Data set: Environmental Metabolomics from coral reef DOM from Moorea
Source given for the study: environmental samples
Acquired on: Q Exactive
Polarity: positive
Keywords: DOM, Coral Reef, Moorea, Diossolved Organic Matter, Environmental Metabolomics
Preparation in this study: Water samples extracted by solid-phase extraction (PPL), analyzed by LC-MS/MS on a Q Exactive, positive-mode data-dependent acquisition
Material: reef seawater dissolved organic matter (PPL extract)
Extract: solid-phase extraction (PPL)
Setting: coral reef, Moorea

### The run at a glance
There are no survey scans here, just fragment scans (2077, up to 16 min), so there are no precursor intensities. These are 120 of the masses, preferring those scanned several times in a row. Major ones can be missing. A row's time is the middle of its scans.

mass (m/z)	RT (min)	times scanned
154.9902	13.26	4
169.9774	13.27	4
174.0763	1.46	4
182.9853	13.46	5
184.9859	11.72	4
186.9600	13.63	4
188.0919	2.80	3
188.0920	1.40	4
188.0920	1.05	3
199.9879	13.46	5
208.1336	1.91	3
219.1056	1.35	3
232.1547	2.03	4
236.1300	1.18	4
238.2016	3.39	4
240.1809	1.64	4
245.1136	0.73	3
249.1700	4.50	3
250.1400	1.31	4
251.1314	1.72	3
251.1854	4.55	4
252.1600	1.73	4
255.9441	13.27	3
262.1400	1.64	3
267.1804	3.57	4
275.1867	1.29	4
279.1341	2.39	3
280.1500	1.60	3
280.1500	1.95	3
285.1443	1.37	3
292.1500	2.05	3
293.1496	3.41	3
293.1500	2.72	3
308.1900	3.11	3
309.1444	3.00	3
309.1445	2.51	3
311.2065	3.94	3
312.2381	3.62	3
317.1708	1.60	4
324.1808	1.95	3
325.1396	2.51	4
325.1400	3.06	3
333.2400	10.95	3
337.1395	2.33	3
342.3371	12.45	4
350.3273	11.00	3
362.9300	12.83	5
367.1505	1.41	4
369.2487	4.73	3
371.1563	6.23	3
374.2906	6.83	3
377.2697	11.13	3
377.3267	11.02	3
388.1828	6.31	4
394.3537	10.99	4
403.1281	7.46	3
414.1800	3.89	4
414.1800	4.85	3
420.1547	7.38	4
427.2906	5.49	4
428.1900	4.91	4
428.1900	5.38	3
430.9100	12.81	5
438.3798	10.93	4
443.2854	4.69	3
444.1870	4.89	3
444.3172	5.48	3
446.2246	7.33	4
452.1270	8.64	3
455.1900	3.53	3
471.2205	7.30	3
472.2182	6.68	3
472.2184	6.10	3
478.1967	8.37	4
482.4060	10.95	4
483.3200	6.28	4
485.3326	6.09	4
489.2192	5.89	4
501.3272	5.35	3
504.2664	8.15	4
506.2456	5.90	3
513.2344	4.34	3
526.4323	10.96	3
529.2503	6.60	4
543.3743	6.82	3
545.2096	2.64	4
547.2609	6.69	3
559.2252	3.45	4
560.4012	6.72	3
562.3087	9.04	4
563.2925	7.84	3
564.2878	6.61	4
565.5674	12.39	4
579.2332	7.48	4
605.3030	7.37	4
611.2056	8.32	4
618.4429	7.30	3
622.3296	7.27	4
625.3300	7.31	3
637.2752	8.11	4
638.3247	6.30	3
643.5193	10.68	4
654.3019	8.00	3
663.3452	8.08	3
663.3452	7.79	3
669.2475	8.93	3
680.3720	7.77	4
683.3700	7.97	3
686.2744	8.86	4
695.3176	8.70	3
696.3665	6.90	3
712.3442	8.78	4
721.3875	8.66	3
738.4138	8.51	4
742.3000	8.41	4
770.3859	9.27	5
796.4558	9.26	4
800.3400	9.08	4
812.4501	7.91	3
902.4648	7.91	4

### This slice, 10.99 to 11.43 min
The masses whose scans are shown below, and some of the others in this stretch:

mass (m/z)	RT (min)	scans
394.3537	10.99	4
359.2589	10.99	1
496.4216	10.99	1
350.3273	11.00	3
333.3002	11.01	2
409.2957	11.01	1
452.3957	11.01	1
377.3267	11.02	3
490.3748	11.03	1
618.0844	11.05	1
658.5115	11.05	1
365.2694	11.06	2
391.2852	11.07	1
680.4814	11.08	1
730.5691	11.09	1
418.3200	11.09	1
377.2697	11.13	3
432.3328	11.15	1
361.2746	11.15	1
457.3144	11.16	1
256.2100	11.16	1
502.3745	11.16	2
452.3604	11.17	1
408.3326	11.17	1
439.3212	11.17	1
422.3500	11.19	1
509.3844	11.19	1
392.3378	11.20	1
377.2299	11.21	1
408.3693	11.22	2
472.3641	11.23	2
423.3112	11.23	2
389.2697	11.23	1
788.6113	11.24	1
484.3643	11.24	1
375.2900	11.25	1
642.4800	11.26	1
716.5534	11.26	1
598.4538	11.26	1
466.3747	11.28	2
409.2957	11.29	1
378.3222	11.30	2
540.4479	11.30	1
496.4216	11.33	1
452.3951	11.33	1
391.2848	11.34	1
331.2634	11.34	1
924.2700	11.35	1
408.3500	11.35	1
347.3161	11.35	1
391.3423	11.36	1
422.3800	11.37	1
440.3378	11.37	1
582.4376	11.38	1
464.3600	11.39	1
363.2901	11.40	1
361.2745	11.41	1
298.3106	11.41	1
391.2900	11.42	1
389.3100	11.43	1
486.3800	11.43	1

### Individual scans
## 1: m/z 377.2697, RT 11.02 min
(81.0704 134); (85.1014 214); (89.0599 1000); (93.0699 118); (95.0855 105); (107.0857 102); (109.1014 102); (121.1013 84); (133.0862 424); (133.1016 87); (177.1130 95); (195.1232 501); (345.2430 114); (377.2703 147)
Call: Losses from the precursor: CH4O to 345.2430. Small ions: 133.1016 C10H13+, 133.0862 C6H13O3+, 121.1013 C9H13+, 109.1014 C8H13+, 107.0857 C8H11+, 95.0855 C7H11+, 93.0699 C7H9+, 89.0599 C4H9O2+, 85.1014 C6H13+, 81.0704 C6H9+. Commonly read as 133.0862 (polyethylene glycol unit), 89.0599 (polyethylene glycol unit), though other structures fit.

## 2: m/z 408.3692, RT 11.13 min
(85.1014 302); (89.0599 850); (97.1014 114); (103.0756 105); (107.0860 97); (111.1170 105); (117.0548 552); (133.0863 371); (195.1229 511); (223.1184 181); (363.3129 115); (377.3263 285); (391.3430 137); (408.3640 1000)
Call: Losses from the precursor: NH3 to 391.3430, CH5N to 377.3263. Small ions: 133.0863 C6H13O3+, 117.0548 C5H9O3+, 111.1170 C8H15+, 107.0860 C8H11+, 103.0756 C5H11O2+, 97.1014 C7H13+, 89.0599 C4H9O2+, 85.1014 C6H13+. Commonly read as 133.0863 (polyethylene glycol unit), 89.0599 (polyethylene glycol unit), though other structures fit.

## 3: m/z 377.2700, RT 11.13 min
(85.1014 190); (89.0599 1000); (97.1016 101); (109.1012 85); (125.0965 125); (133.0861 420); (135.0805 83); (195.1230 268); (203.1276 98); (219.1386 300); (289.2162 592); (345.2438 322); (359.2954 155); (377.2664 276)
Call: Losses from the precursor: CH4O to 345.2438. Small ions: 135.0805 C9H11O+, 133.0861 C6H13O3+, 125.0965 C8H13O+, 109.1012 C8H13+, 97.1016 C7H13+, 89.0599 C4H9O2+, 85.1014 C6H13+. Commonly read as 133.0861 (polyethylene glycol unit), 89.0599 (polyethylene glycol unit), though other structures fit.

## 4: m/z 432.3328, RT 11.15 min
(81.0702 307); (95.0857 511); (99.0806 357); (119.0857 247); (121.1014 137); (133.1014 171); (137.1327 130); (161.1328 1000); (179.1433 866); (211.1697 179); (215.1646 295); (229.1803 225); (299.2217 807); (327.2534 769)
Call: Ion C23H46NO6+, likely [M+NH4]+ of C23H42O6; structure open. Estimated probability 0.96. Class: Fatty Acyls.
Annotated peaks:
327.2534: C19H35O4+
299.2217: C17H31O4+
229.1803: C13H25O3+
215.1646: C12H23O3+
211.1697: C13H23O2+
179.1433: C12H19O+
161.1328: C12H17+
137.1327: C10H17+
133.1014: C10H13+
121.1014: C9H13+
119.0857: C9H11+
99.0806: C6H11O+
95.0857: C7H11+
81.0702: C6H9+

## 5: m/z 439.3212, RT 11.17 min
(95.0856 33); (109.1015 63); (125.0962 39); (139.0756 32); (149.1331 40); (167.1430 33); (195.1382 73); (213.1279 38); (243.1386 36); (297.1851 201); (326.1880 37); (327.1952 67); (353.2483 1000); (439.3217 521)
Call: Composition C29H43O3+; not identified further. Estimated probability 0.97.
Annotated peaks:
439.3217: C29H43O3+ (precursor)
353.2483: C24H33O2+ (C5H10O lost)
327.1952: C21H27O3+
297.1851: C20H25O2+
195.1382: C12H19O2+
109.1015: C8H13+

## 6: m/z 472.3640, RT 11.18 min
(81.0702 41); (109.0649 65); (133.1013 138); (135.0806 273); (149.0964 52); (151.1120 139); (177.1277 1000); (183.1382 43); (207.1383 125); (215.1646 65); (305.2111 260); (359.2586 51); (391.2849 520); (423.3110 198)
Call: Tentative composition C26H50NO6+. Estimated probability 0.75.
Annotated peaks:
423.3110: C25H43O5+
391.2849: C24H39O4+
359.2586: C23H35O3+
215.1646: C12H23O3+
207.1383: C13H19O2+
183.1382: C11H19O2+
177.1277: C12H17O+
151.1120: C10H15O+
149.0964: C10H13O+
135.0806: C9H11O+
133.1013: C10H13+
109.0649: C7H9O+
81.0702: C6H9+

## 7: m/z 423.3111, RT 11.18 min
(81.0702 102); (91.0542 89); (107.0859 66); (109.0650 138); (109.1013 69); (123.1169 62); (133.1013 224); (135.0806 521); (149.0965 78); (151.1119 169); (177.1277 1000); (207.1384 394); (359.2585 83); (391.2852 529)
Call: Composition C25H43O5+; not identified further. Estimated probability 0.97.
Annotated peaks:
391.2852: C24H39O4+ (CH4O lost)
359.2585: C23H35O3+
207.1384: C13H19O2+
177.1277: C12H17O+
151.1119: C10H15O+
149.0965: C10H13O+
135.0806: C9H11O+
133.1013: C10H13+
123.1169: C9H15+
109.1013: C8H13+
109.0650: C7H9O+
107.0859: C8H11+
91.0542: C7H7+
81.0702: C6H9+

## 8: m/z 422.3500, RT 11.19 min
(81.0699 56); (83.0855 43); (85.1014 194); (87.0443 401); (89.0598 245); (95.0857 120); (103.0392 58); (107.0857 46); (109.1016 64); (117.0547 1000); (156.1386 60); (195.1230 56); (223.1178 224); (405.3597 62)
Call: Tentatively methyl 2-[2-[2-(2-tridecoxyethoxy)ethoxy]ethoxy]acetate, CCCCCCCCCCCCCOCCOCCOCCOCC(=O)OC or a related isomer (C22H44O6, [M+NH4]+). Estimated probability 0.58.
Annotated peaks:
223.1178: C9H19O6+
195.1230: C8H19O5+
156.1386: C9H18NO+
117.0547: C5H9O3+
109.1016: C8H13+
107.0857: C8H11+
103.0392: C4H7O3+
95.0857: C7H11+
87.0443: C4H7O2+
85.1014: C6H13+
83.0855: C6H11+
81.0699: C6H9+

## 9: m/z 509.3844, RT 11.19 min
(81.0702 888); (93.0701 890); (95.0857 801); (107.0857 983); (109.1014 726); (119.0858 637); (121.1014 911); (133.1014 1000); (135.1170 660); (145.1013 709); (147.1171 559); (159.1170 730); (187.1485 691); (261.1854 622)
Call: Ion C30H53O6+, likely [M+H]+ of C30H52O6; structure open. Estimated probability 0.87.
Annotated peaks:
261.1854: C17H25O2+
187.1485: C14H19+
159.1170: C12H15+
147.1171: C11H15+
145.1013: C11H13+
135.1170: C10H15+
133.1014: C10H13+
121.1014: C9H13+
119.0858: C9H11+
109.1014: C8H13+
107.0857: C8H11+
95.0857: C7H11+
93.0701: C7H9+
81.0702: C6H9+

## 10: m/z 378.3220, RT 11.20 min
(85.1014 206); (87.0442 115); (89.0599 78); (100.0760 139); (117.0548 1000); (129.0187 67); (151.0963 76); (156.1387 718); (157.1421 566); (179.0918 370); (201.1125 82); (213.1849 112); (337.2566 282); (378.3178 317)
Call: Composition C20H44NO5+; not identified further. Estimated probability 0.95.
Annotated peaks:
378.3178: C20H44NO5+ (precursor)
201.1125: C10H17O4+
179.0918: C7H15O5+
156.1387: C9H18NO+
151.0963: C6H15O4+
117.0548: C5H9O3+
87.0442: C4H7O2+
85.1014: C6H13+

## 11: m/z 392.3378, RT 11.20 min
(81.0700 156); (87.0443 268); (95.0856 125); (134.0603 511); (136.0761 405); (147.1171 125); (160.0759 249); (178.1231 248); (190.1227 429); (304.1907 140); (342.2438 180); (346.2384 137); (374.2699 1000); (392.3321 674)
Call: Small ions: 147.1171 C11H15+, 136.0761 C8H10NO+, 95.0856 C7H11+, 87.0443 C4H7O2+, 81.0700 C6H9+. Commonly read as 136.0761 (tyrosine immonium), though other structures fit.

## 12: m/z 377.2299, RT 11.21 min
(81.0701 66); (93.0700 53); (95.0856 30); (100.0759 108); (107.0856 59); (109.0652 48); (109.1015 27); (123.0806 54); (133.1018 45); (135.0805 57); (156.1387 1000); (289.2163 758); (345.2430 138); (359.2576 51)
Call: Small ions: 156.1387 C9H18NO+, 135.0805 C9H11O+, 123.0806 C8H11O+, 107.0856 C8H11+, 100.0759 C5H10NO+, 93.0700 C7H9+, 81.0701 C6H9+.

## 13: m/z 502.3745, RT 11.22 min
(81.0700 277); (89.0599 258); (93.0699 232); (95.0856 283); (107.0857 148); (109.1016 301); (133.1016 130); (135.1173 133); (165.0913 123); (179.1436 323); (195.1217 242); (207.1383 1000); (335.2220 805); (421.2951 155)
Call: Ion C27H52NO7+, likely [M+NH4]+ of C27H48O7; structure open. Estimated probability 0.77.
Annotated peaks:
421.2951: C25H41O5+
207.1383: C13H19O2+
179.1436: C12H19O+
165.0913: C10H13O2+
135.1173: C10H15+
133.1016: C10H13+
109.1016: C8H13+
107.0857: C8H11+
95.0856: C7H11+
93.0699: C7H9+
81.0700: C6H9+

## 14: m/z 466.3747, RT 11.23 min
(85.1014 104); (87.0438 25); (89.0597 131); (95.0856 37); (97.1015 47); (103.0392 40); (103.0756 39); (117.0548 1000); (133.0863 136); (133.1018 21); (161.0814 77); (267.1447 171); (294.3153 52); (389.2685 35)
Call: Tentatively CCCCCCCCCCCCCOCCOCCOCCOCCOCC(=O)OC or a related isomer (C24H48O7, [M+NH4]+). Estimated probability 0.60.
Annotated peaks:
267.1447: C11H23O7+
161.0814: C7H13O4+
117.0548: C5H9O3+
103.0392: C4H7O3+
97.1015: C7H13+
85.1014: C6H13+

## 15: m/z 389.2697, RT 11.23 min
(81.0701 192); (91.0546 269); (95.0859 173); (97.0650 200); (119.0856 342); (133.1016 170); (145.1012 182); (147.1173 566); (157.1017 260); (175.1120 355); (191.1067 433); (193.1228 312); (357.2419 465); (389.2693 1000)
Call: Composition C24H37O4+; not identified further. Estimated probability 0.96.
Annotated peaks:
389.2693: C24H37O4+ (precursor)
357.2419: C23H33O3+ (CH4O lost)
193.1228: C12H17O2+
191.1067: C12H15O2+
175.1120: C12H15O+
157.1017: C12H13+
147.1173: C11H15+
145.1012: C11H13+
133.1016: C10H13+
119.0856: C9H11+
97.0650: C6H9O+
95.0859: C7H11+
91.0546: C7H7+
81.0701: C6H9+

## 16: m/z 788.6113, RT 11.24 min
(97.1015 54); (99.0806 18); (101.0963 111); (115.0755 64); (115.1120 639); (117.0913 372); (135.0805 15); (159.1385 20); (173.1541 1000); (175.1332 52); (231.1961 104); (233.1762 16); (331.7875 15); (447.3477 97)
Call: Ion C40H86NO13+, likely [M+NH4]+ of C40H82O13; structure open. Estimated probability 0.88.
Possible structures for C40H82O13 [M+NH4]+ (probability):
CCCCOCC(C)OCC(C)OCC(C)OCC(C)OCC(C)OCC(C)OCC(C)OCC(C)OCC(C)OCC(C)OCC(C)OCC(C)O, p=0.49
CCCCOC(C)COC(C)COC(C)COC(C)COC(C)COC(C)COC(C)COC(C)COC(C)COC(C)COC(C)COC(C)CO, p=0.15
none of these, p=0.36
Annotated peaks:
231.1961: C13H27O3+
175.1332: C9H19O3+
173.1541: C10H21O2+
117.0913: C6H13O2+
115.1120: C7H15O+
115.0755: C6H11O2+
101.0963: C6H13O+
97.1015: C7H13+

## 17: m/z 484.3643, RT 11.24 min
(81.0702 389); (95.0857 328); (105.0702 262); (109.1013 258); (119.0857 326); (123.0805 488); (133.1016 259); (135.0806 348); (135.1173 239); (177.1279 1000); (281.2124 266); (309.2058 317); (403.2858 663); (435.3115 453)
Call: Ion C27H50NO6+, likely [M+NH4]+ of C27H46O6; structure open. Estimated probability 0.84.
Annotated peaks:
435.3115: C26H43O5+
403.2858: C25H39O4+
309.2058: C18H29O4+
281.2124: C17H29O3+
177.1279: C12H17O+
135.1173: C10H15+
135.0806: C9H11O+
133.1016: C10H13+
123.0805: C8H11O+
119.0857: C9H11+
109.1013: C8H13+
105.0702: C8H9+
95.0857: C7H11+
81.0702: C6H9+

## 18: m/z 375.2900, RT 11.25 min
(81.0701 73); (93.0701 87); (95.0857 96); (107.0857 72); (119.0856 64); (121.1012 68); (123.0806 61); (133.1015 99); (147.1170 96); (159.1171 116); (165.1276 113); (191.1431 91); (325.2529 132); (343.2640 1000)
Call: Composition C24H39O3+; not identified further. Estimated probability 1.00.
Annotated peaks:
343.2640: C23H35O2+ (CH4O lost)
325.2529: C23H33O+
191.1431: C13H19O+
165.1276: C11H17O+
159.1171: C12H15+
147.1170: C11H15+
133.1015: C10H13+
123.0806: C8H11O+
121.1012: C9H13+
119.0856: C9H11+
107.0857: C8H11+
95.0857: C7H11+
93.0701: C7H9+
81.0701: C6H9+

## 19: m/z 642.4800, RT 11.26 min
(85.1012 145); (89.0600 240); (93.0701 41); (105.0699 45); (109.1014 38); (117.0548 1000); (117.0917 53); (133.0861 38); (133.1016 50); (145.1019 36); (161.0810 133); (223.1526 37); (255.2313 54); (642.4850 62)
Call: Tentatively CCCCCCCCCCCCCOCCOCCOCCOCCOCCOCCOCCOCCOCC(=O)OC or a related isomer (C32H64O11, [M+NH4]+). Estimated probability 0.54.
Annotated peaks:
642.4850: C32H68NO11+ (precursor)
255.2313: C16H31O2+
161.0810: C7H13O4+
133.1016: C10H13+
117.0917: C6H13O2+
117.0548: C5H9O3+
105.0699: C8H9+
93.0701: C7H9+
89.0600: C4H9O2+
85.1012: C6H13+

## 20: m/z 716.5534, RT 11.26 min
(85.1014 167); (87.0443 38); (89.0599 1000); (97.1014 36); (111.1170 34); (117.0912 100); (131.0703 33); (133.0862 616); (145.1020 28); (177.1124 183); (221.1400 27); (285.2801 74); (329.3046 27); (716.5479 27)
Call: Tentatively CCCCCCCCCCCCCCOCCOCCOCCOCCOCCOCCOCCOCCOCCOCCOCCO or a related isomer (C36H74O12, [M+NH4]+). Estimated probability 0.53.
Annotated peaks:
716.5479: C36H78NO12+ (precursor)
285.2801: C18H37O2+
177.1124: C8H17O4+
133.0862: C6H13O3+
117.0912: C6H13O2+
89.0599: C4H9O2+
85.1014: C6H13+

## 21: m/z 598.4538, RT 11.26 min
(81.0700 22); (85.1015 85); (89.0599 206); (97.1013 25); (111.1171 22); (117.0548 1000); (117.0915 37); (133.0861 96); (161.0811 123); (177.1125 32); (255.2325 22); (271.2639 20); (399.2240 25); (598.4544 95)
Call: Tentatively CCCCCCCCCCCCCOCCOCCOCCOCCOCCOCCOCCOCC(=O)OC or a related isomer (C30H60O10, [M+NH4]+). Estimated probability 0.62.
Annotated peaks:
598.4544: C30H64NO10+ (precursor)
161.0811: C7H13O4+
133.0861: C6H13O3+
117.0548: C5H9O3+
89.0599: C4H9O2+
85.1015: C6H13+

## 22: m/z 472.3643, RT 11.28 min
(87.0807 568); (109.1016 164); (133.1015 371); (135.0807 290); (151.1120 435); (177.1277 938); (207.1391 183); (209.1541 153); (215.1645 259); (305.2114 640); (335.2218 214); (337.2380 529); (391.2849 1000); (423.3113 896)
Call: Tentative composition C26H50NO6+. Estimated probability 0.75.
Annotated peaks:
423.3113: C25H43O5+
391.2849: C24H39O4+
215.1645: C12H23O3+
209.1541: C13H21O2+
207.1391: C13H19O2+
177.1277: C12H17O+
151.1120: C10H15O+
135.0807: C9H11O+
133.1015: C10H13+
109.1016: C8H13+
87.0807: C5H11O+

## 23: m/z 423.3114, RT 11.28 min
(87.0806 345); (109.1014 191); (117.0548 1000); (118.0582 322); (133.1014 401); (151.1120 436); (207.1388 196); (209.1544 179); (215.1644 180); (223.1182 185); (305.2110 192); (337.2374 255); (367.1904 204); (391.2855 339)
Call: Ion C25H43O5+, likely [M+H]+ of C25H42O5; structure open. Estimated probability 0.83.
Annotated peaks:
391.2855: C24H39O4+ (CH4O lost)
337.2374: C20H33O4+ (C5H10O lost)
305.2110: C19H29O3+
215.1644: C12H23O3+
209.1544: C13H21O2+
207.1388: C13H19O2+
151.1120: C10H15O+
133.1014: C10H13+
117.0548: C5H9O3+
109.1014: C8H13+
87.0806: C5H11O+

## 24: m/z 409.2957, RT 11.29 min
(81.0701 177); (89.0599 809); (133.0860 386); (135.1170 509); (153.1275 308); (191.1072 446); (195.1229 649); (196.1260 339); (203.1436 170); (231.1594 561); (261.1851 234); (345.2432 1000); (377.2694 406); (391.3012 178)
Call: Ion C24H41O5+, likely [M+H]+ of C24H40O5; structure open. Estimated probability 0.89.
Annotated peaks:
377.2694: C23H37O4+ (CH4O lost)
345.2432: C22H33O3+
261.1851: C17H25O2+
231.1594: C12H23O4+
203.1436: C14H19O+
195.1229: C8H19O5+
191.1072: C12H15O2+
153.1275: C10H17O+
135.1170: C10H15+
81.0701: C6H9+

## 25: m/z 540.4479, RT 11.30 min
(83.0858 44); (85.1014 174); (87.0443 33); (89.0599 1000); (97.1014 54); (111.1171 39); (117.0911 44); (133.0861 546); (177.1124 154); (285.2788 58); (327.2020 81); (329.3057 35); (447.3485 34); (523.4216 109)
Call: Tentatively CCCCCCCCCCCCCCOCCOCCOCCOCCOCCOCCOCCO or a related isomer (C28H58O8, [M+NH4]+). Estimated probability 0.53.
Annotated peaks:
523.4216: C28H59O8+ (NH3 lost)
327.2020: C14H31O8+
285.2788: C18H37O2+
117.0911: C6H13O2+
97.1014: C7H13+
85.1014: C6H13+
83.0858: C6H11+

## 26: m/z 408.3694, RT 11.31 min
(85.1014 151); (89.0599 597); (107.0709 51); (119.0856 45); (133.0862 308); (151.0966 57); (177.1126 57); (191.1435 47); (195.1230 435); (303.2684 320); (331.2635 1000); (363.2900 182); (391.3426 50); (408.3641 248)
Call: Ion C22H50NO5+, likely [M+NH4]+ of C22H46O5; structure open.

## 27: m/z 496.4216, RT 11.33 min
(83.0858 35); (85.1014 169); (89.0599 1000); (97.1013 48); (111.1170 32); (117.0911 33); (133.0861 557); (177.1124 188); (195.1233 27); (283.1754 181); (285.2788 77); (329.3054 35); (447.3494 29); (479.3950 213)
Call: Tentatively 3,6,9,12,15,18-Hexaoxadotriacontan-1-ol, CCCCCCCCCCCCCCOCCOCCOCCOCCOCCOCCO or a related isomer (C26H54O7, [M+NH4]+). Estimated probability 0.59.
Annotated peaks:
479.3950: C26H55O7+ (NH3 lost)
283.1754: C12H27O7+
97.1013: C7H13+
85.1014: C6H13+

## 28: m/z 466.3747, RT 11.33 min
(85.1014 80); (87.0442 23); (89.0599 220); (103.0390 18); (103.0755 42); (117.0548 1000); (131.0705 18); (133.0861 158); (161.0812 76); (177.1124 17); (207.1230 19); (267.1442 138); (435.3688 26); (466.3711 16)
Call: Tentatively CCCCCCCCCCCCCOCCOCCOCCOCCOCC(=O)OC or a related isomer (C24H48O7, [M+NH4]+). Estimated probability 0.62. Class: Carboxylic acids and derivatives.
Annotated peaks:
466.3711: C24H52NO7+ (precursor)
267.1442: C11H23O7+
161.0812: C7H13O4+
117.0548: C5H9O3+
103.0755: C5H11O2+
85.1014: C6H13+

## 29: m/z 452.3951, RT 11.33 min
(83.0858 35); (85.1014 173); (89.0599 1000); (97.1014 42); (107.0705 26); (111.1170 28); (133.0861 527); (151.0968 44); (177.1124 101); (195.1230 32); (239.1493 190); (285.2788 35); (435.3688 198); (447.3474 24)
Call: Tentatively CCCCCCCCCCCCCCOCCOCCOCCOCCOCCO or a related isomer (C24H50O6, [M+NH4]+). Estimated probability 0.54.
Annotated peaks:
435.3688: C24H51O6+ (NH3 lost)
239.1493: C10H23O6+
151.0968: C6H15O4+
97.1014: C7H13+
85.1014: C6H13+

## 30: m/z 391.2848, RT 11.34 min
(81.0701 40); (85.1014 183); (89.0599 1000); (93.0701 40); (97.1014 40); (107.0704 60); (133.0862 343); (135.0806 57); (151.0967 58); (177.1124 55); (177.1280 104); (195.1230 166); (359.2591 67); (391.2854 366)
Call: Comes out with scan 24, and the two masses fit one molecule, C24H40O5, as [M+H]+ there and [M+H-H2O]+ here. That would make the ion C24H39O4+.
Annotated peaks:
391.2854: C24H39O4+ (precursor)
359.2591: C23H35O3+ (CH4O lost)
177.1280: C12H17O+
151.0967: C6H15O4+
135.0806: C9H11O+
107.0704: C4H11O3+
85.1014: C6H13+
81.0701: C6H9+

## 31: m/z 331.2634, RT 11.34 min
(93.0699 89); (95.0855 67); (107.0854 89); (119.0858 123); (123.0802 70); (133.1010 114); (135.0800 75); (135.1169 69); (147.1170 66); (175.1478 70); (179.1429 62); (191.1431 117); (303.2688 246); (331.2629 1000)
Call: Composition C22H35O2+; not identified further. Estimated probability 1.00.
Annotated peaks:
331.2629: C22H35O2+ (precursor)
303.2688: C21H35O+ (CO lost)
191.1431: C13H19O+
179.1429: C12H19O+
175.1478: C13H19+
147.1170: C11H15+
135.1169: C10H15+
135.0800: C9H11O+
133.1010: C10H13+
123.0802: C8H11O+
119.0858: C9H11+
107.0854: C8H11+
95.0855: C7H11+
93.0699: C7H9+

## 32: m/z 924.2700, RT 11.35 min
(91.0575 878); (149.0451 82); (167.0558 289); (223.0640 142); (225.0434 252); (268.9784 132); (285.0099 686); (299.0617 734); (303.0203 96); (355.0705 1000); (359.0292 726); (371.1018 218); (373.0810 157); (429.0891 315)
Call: Reads as siloxane background ion. Estimated probability 0.95.

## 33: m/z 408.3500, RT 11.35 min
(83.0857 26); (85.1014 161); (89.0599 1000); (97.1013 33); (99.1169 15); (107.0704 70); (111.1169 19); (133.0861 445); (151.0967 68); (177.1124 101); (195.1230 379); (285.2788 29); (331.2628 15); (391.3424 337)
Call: Small ions: 151.0967 C6H15O4+, 133.0861 C6H13O3+, 107.0704 C4H11O3+, 89.0599 C4H9O2+, 85.1014 C6H13+. Commonly read as 133.0861 (polyethylene glycol unit), 89.0599 (polyethylene glycol unit), though other structures fit.

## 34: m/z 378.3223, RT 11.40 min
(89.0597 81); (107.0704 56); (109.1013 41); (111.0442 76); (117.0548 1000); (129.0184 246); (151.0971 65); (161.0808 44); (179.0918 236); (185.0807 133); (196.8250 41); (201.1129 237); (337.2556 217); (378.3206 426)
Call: Ion C20H44NO5+, likely [M+NH4]+ of C20H40O5; structure open. Estimated probability 0.74. Class: Carboxylic acids and derivatives.
Possible structures for C20H40O5 [M+NH4]+ (probability):
methyl 2-[2-(2-tridecoxyethoxy)ethoxy]acetate, CCCCCCCCCCCCCOCCOCCOCC(=O)OC, p=0.32
none of these, p=0.68
Annotated peaks:
378.3206: C20H44NO5+ (precursor)
201.1129: C10H17O4+
179.0918: C7H15O5+
161.0808: C7H13O4+
151.0971: C6H15O4+
117.0548: C5H9O3+
111.0442: C6H7O2+
109.1013: C8H13+
107.0704: C4H11O3+

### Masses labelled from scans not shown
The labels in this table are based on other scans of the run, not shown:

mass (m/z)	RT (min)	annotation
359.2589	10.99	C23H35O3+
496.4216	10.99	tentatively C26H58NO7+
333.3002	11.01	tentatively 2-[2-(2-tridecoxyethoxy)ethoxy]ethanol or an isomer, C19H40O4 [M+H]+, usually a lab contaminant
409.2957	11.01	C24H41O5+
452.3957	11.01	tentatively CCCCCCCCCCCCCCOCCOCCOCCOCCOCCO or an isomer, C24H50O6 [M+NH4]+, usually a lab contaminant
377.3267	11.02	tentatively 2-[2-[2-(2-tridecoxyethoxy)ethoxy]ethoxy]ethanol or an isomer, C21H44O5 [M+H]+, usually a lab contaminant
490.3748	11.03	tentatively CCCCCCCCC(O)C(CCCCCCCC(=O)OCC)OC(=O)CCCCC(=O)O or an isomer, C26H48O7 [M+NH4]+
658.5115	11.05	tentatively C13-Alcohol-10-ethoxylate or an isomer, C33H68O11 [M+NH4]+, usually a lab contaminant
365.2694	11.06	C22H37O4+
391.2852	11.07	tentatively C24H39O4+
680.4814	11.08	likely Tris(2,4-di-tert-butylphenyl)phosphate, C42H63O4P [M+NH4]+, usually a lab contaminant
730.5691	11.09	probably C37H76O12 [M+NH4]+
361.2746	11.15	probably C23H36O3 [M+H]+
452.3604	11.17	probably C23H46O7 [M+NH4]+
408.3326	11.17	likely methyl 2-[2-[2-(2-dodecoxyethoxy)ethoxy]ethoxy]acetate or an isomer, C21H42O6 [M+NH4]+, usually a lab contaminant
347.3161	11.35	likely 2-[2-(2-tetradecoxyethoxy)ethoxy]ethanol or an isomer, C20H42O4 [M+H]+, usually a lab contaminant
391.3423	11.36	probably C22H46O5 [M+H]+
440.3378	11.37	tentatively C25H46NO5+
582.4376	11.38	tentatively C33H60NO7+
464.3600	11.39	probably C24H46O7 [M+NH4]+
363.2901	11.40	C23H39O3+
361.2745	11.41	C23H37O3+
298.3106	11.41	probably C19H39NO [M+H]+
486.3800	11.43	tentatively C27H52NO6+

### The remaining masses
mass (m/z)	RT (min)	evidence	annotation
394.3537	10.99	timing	probably [M+NH4]+ of the molecule that gives 377.3267 (C21H44O5), usually a lab contaminant
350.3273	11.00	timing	probably [M+NH4]+ of the molecule that gives 333.3002 (tentatively 2-[2-(2-tridecoxyethoxy)ethoxy]ethanol or an isomer), usually a lab contaminant
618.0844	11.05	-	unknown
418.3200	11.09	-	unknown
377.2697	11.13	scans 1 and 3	unknown
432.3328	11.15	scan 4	probably C23H42O6 [M+NH4]+
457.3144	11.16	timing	probably [M+Na]+ of the molecule that gives 452.3604 (C23H46O7)
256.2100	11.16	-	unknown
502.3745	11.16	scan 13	probably C27H48O7 [M+NH4]+, in a PEG-type series, so probably a contaminant
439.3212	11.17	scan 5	C29H43O3+
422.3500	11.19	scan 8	tentatively methyl 2-[2-[2-(2-tridecoxyethoxy)ethoxy]ethoxy]acetate or an isomer, C22H44O6 [M+NH4]+, usually a lab contaminant
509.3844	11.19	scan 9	probably C30H52O6 [M+H]+
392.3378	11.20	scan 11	unknown
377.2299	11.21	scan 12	unknown
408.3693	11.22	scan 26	probably C22H46O5 [M+NH4]+
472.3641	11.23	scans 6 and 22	tentatively C26H50NO6+
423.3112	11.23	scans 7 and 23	probably C25H42O5 [M+H]+
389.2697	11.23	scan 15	C24H37O4+
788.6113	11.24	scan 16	probably C40H82O13 [M+NH4]+
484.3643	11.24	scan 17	probably C27H46O6 [M+NH4]+
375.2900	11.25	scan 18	C24H39O3+
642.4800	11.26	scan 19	tentatively CCCCCCCCCCCCCOCCOCCOCCOCCOCCOCCOCCOCCOCC(=O)OC or an isomer, C32H64O11 [M+NH4]+, usually a lab contaminant
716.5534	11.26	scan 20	tentatively CCCCCCCCCCCCCCOCCOCCOCCOCCOCCOCCOCCOCCOCCOCCOCCO or an isomer, C36H74O12 [M+NH4]+, usually a lab contaminant
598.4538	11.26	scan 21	tentatively CCCCCCCCCCCCCOCCOCCOCCOCCOCCOCCOCCOCC(=O)OC or an isomer, C30H60O10 [M+NH4]+, usually a lab contaminant
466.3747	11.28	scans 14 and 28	tentatively CCCCCCCCCCCCCOCCOCCOCCOCCOCC(=O)OC or an isomer, C24H48O7 [M+NH4]+, usually a lab contaminant
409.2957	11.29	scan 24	probably C24H40O5 [M+H]+
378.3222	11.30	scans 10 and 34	probably C20H40O5 [M+NH4]+
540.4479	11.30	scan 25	tentatively CCCCCCCCCCCCCCOCCOCCOCCOCCOCCOCCOCCO or an isomer, C28H58O8 [M+NH4]+, usually a lab contaminant
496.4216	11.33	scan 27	tentatively 3,6,9,12,15,18-Hexaoxadotriacontan-1-ol or an isomer, C26H54O7 [M+NH4]+, usually a lab contaminant
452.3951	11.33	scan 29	tentatively CCCCCCCCCCCCCCOCCOCCOCCOCCOCCO or an isomer, C24H50O6 [M+NH4]+, usually a lab contaminant
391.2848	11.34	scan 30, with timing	probably [M+H-H2O]+ of the molecule that gives 409.2957 (C24H40O5)
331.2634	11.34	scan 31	C22H35O2+
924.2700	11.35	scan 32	probably a siloxane background ion
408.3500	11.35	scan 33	unknown
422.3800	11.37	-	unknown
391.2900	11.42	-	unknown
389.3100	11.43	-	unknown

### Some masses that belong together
- At 11.01 min, 2 masses probably come from one molecule, tentatively 2-[2-(2-tridecoxyethoxy)ethoxy]ethanol or an isomer (C19H40O4), usually a lab contaminant: 333.3002 [M+H]+ and 350.3273 [M+NH4]+.
- At 11.02 min, 2 masses probably come from one molecule, tentatively 2-[2-[2-(2-tridecoxyethoxy)ethoxy]ethoxy]ethanol or an isomer (C21H44O5), usually a lab contaminant: 377.3267 [M+H]+ and 394.3537 [M+NH4]+.
- At 11.17 min, 2 masses probably come from one molecule, C23H46O7: 452.3604 [M+NH4]+ and 457.3144 [M+Na]+.
- At 11.29 min, 2 masses probably come from one molecule, C24H40O5: 409.2957 [M+H]+ and 391.2848 [M+H-H2O]+.